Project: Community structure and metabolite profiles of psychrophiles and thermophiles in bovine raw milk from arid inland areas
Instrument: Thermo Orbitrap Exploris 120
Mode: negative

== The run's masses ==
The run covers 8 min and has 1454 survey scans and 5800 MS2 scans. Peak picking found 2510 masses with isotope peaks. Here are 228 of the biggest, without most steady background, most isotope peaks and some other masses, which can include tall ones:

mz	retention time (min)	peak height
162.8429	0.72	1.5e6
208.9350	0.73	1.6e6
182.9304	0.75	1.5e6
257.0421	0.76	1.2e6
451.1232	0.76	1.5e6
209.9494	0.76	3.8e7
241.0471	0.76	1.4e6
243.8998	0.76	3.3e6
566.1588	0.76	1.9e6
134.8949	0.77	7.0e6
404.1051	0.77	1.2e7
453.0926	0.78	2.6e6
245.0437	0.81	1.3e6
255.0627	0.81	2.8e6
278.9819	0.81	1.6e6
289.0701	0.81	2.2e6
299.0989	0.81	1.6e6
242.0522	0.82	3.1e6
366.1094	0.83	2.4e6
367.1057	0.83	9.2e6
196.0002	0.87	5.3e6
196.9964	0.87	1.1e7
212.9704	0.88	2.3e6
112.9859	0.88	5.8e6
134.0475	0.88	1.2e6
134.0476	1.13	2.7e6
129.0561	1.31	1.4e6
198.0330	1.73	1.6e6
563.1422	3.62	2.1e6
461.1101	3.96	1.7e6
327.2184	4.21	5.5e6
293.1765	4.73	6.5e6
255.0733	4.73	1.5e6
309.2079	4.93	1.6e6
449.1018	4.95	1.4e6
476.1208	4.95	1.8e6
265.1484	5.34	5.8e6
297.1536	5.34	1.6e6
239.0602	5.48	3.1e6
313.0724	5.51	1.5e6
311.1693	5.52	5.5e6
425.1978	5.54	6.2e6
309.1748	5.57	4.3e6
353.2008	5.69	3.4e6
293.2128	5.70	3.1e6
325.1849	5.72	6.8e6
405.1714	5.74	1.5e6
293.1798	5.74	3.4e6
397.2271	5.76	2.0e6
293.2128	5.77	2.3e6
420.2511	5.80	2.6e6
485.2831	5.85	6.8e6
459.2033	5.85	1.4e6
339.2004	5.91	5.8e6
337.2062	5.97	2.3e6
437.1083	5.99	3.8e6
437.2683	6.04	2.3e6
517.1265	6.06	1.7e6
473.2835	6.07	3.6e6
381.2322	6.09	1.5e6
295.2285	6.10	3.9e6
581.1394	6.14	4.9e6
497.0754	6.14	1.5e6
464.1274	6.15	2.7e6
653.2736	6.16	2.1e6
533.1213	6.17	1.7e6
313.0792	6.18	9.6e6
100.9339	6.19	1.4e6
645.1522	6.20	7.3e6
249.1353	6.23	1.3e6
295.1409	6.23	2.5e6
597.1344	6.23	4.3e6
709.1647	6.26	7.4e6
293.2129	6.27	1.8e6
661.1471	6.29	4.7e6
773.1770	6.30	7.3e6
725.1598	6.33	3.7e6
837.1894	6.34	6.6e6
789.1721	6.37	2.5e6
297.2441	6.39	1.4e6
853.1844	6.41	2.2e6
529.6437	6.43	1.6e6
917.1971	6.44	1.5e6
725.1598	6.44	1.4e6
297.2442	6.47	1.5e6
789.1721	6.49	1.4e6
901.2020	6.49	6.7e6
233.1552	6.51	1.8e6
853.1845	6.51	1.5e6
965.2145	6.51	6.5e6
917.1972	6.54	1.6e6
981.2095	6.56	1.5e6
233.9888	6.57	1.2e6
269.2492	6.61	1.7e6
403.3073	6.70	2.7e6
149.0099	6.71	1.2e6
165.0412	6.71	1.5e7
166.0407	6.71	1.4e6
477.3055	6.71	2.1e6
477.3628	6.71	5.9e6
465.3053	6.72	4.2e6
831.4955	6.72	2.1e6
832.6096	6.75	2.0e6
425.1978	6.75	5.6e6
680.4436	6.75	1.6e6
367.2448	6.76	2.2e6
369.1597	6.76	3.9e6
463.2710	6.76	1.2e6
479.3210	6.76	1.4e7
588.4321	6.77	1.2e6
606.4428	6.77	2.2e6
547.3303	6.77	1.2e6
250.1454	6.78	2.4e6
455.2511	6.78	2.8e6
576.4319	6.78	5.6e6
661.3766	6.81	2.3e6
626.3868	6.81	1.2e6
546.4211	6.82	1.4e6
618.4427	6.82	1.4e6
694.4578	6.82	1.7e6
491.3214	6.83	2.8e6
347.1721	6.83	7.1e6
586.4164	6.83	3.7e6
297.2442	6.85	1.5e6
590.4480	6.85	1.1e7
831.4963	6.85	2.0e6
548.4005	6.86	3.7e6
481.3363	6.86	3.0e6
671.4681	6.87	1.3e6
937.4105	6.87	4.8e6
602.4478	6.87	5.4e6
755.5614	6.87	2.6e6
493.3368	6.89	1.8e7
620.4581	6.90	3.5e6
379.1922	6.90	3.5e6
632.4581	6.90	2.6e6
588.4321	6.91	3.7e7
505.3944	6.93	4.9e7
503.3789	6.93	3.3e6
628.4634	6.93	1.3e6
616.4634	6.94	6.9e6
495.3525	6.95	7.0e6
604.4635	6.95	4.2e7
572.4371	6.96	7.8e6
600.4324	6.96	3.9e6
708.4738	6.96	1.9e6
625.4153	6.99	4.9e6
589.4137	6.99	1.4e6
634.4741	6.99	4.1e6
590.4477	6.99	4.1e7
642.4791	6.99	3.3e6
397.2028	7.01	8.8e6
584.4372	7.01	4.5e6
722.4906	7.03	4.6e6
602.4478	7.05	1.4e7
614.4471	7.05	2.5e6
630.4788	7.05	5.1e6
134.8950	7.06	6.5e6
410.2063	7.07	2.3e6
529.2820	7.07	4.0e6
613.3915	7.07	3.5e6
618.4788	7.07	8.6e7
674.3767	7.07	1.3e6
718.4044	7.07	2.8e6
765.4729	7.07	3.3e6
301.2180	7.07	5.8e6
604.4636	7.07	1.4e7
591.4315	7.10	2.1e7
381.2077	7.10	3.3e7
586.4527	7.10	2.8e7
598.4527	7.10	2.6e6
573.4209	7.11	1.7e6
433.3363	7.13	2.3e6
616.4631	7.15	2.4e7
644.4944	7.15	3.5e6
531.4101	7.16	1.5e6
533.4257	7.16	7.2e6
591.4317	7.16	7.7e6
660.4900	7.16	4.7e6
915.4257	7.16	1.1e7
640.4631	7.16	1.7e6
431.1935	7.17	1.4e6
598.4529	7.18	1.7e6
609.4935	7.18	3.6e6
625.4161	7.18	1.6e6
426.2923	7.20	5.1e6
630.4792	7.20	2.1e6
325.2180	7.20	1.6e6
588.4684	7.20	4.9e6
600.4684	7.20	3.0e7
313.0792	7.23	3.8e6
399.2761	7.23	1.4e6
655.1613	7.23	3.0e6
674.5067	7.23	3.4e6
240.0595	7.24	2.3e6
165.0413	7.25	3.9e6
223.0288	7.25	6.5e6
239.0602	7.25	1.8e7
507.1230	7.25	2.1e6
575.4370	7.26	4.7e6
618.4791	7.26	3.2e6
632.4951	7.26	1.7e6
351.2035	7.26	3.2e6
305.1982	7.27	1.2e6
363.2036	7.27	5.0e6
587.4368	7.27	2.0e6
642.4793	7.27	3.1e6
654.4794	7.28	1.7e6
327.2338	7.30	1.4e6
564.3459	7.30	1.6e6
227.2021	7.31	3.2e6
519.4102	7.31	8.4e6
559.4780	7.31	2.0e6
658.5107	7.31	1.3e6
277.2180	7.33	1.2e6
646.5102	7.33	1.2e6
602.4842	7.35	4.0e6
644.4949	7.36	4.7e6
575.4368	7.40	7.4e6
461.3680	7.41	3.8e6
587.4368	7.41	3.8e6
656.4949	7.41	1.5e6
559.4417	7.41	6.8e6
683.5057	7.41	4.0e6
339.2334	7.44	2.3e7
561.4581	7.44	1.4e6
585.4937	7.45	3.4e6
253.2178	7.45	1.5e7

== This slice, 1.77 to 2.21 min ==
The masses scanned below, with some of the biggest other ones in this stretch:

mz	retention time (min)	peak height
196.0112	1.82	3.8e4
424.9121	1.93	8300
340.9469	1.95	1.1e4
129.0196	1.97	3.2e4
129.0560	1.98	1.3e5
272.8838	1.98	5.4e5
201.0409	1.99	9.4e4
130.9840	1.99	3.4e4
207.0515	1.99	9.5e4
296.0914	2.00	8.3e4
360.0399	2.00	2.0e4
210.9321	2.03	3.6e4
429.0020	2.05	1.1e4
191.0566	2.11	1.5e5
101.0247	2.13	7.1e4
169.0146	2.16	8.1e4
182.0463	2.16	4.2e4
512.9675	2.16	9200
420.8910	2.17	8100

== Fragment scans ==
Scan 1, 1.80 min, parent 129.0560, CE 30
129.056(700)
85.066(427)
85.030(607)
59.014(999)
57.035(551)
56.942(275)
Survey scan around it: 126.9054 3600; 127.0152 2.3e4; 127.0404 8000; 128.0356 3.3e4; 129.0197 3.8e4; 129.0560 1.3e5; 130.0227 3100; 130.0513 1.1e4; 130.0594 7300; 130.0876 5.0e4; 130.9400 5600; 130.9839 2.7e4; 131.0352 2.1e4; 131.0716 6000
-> Composition C6H9O3-; not identified further. (p = 1.00)

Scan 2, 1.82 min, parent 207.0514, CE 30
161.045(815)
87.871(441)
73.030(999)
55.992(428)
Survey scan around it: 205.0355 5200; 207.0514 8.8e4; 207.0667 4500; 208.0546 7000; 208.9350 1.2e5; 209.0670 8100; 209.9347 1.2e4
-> Composition C7H11O7-; not identified further. (p = 1.00)

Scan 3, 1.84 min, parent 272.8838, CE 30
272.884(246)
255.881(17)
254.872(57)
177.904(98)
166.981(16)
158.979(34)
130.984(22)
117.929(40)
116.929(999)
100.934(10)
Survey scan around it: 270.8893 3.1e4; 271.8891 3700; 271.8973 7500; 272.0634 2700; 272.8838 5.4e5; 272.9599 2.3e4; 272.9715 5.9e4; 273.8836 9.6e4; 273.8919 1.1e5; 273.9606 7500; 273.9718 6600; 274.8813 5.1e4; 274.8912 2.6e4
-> Reads as inorganic or metal-containing ion. (p = 0.80)

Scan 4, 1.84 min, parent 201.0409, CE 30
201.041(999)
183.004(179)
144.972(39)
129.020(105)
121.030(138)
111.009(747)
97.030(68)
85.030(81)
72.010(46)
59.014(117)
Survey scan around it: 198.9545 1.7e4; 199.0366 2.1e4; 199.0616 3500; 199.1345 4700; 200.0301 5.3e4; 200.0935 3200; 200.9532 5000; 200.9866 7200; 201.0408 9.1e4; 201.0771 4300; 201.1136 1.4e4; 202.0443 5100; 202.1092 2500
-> Composition C8H9O6-; not identified further. (p = 0.98)

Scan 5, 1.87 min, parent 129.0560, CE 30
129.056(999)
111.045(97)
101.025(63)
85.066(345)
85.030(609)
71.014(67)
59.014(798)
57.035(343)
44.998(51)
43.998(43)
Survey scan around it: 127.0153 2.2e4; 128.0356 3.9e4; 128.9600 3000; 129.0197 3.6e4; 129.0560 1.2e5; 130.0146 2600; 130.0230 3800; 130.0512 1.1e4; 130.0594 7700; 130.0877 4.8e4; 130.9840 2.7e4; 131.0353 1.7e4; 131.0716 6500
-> Composition C6H9O3-; not identified further. (p = 1.00)

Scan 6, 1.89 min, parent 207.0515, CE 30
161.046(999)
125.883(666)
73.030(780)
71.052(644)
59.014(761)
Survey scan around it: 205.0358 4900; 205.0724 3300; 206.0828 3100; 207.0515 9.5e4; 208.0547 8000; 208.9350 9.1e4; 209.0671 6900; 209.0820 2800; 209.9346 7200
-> Composition C7H11O7-; not identified further. (p = 1.00)

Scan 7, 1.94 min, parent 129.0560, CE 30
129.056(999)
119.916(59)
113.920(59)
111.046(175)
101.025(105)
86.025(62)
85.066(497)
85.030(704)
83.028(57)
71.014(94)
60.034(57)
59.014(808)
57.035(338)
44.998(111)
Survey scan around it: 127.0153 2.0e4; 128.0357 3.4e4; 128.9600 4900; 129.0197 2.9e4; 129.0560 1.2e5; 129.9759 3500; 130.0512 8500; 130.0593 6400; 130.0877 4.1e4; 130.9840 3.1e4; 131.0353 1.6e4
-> Composition C6H9O3-; not identified further. (p = 1.00)

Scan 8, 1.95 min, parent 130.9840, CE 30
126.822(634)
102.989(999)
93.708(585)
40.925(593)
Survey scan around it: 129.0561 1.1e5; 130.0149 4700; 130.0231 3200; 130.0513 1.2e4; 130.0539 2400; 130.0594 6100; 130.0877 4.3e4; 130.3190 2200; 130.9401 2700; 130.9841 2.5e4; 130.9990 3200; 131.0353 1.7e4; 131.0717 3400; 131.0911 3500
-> Reads as magnesium adduct ion (MgC2H3O5-). This scan alone may not settle the call. (p = 0.78) The spectrum may be mixed.

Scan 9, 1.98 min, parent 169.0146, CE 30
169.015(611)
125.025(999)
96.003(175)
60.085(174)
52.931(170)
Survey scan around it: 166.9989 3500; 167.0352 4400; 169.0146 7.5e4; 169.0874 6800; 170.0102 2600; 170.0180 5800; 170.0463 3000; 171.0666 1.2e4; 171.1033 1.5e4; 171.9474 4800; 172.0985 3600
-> Composition C7H5O5-; not identified further. (p = 1.00)

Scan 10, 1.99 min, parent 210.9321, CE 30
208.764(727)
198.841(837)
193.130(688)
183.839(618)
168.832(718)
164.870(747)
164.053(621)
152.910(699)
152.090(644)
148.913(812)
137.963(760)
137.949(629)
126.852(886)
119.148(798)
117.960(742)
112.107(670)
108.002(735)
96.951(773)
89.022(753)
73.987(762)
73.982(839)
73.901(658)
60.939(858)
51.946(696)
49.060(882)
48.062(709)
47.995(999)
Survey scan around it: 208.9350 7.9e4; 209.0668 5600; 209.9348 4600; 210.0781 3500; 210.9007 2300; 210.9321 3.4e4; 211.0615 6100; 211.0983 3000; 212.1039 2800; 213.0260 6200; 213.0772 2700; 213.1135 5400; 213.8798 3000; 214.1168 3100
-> Reads as inorganic or metal-containing ion. (p = 0.65)

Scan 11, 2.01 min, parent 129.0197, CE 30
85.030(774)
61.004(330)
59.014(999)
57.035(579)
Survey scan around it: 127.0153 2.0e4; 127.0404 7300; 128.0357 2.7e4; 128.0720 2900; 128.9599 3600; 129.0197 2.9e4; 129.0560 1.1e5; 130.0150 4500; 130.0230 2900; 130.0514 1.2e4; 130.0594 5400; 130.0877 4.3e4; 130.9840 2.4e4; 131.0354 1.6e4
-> C5H5O4-; most likely C5H6O4 as [M-H]-. No structure assigned. (p = 0.90).
Chance of each structure for C5H6O4 [M-H]-:
Acetylpyruvic acid, CC(=O)CC(=O)C(=O)O: 19%
2,5-dioxopentanoic acid, O=CCCC(=O)C(=O)O: 11%
O=C1CCC(C(=O)O)O1: 5%
something else: 65%

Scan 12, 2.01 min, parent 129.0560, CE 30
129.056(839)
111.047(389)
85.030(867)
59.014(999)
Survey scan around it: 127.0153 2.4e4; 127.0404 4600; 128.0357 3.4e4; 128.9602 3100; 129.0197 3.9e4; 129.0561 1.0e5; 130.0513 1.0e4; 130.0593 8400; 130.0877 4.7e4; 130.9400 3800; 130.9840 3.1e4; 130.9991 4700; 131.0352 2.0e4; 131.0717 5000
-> Composition C6H9O3-; not identified further. (p = 0.99)

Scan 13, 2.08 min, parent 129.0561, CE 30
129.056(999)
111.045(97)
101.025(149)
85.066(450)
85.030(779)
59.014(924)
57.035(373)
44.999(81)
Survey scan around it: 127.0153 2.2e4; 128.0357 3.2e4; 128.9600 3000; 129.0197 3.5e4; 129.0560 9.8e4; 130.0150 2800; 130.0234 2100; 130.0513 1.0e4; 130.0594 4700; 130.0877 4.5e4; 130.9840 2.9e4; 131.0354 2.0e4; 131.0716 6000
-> Composition C6H9O3-; not identified further. (p = 1.00)

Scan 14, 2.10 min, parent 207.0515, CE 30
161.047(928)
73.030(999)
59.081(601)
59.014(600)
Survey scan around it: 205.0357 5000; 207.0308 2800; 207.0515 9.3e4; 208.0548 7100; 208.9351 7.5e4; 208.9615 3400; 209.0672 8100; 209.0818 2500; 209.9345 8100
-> Composition C7H11O7-; not identified further. (p = 1.00)

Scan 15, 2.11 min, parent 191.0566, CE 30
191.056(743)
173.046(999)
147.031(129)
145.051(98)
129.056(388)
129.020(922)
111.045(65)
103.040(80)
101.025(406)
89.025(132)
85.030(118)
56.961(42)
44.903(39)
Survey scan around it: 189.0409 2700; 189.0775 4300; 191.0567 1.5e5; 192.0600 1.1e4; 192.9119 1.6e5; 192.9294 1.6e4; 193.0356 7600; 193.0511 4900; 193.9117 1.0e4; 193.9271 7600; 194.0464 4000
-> Composition C7H11O6-; not identified further. (p = 1.00)

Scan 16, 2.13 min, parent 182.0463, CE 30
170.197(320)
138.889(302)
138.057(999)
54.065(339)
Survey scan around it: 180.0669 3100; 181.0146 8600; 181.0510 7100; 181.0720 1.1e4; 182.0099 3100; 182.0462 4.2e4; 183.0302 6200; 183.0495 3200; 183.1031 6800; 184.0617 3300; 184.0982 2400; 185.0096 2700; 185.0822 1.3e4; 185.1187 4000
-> C8H8NO4-; most likely C8H9NO4 as [M-H]-. No structure assigned. (p = 0.94)

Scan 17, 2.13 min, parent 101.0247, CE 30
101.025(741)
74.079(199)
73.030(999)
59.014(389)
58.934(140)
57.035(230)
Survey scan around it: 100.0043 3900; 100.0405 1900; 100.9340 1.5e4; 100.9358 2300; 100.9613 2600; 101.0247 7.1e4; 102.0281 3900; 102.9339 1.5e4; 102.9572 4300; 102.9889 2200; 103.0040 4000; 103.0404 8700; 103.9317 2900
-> Composition C4H5O3-; not identified further. (p = 1.00)

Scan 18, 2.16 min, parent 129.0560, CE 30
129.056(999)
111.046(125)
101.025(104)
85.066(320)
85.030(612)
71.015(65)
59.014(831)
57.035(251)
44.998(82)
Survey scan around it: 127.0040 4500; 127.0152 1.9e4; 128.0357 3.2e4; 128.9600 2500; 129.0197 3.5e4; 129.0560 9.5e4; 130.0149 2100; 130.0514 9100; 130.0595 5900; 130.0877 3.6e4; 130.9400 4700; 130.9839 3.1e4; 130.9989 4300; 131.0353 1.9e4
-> Composition C6H9O3-; not identified further. (p = 1.00)

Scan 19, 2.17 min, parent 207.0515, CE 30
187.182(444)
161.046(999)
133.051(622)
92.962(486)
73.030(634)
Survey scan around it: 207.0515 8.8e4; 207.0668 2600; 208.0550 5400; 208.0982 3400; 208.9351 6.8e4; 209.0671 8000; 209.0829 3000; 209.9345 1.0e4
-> Composition C7H11O7-; not identified further. (p = 1.00)

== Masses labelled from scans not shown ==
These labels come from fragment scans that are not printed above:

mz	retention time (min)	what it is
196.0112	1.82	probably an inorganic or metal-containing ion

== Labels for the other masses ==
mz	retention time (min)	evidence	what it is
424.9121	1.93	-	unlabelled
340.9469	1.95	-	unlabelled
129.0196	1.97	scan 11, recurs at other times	probably C5H6O4 [M-H]- (perhaps background, or a peak's tail)
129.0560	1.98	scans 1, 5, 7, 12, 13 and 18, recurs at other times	C6H9O3- (perhaps background, or a peak's tail)
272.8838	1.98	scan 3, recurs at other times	probably an inorganic or metal-containing ion (perhaps background, or a peak's tail)
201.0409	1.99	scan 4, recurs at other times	C8H9O6- (perhaps background, or a peak's tail)
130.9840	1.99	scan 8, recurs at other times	probably a magnesium adduct ion (perhaps background, or a peak's tail)
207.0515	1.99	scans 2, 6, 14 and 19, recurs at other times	C7H11O7- (perhaps background, or a peak's tail)
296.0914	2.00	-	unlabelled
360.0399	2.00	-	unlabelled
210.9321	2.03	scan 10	probably an inorganic or metal-containing ion
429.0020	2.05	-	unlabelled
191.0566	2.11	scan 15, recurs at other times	C7H11O6- (perhaps background, or a peak's tail)
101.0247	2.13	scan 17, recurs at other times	C4H5O3- (perhaps background, or a peak's tail)
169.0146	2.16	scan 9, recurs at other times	C7H5O5- (perhaps background, or a peak's tail)
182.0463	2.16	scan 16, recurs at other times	probably C8H9NO4 [M-H]- (perhaps background, or a peak's tail)
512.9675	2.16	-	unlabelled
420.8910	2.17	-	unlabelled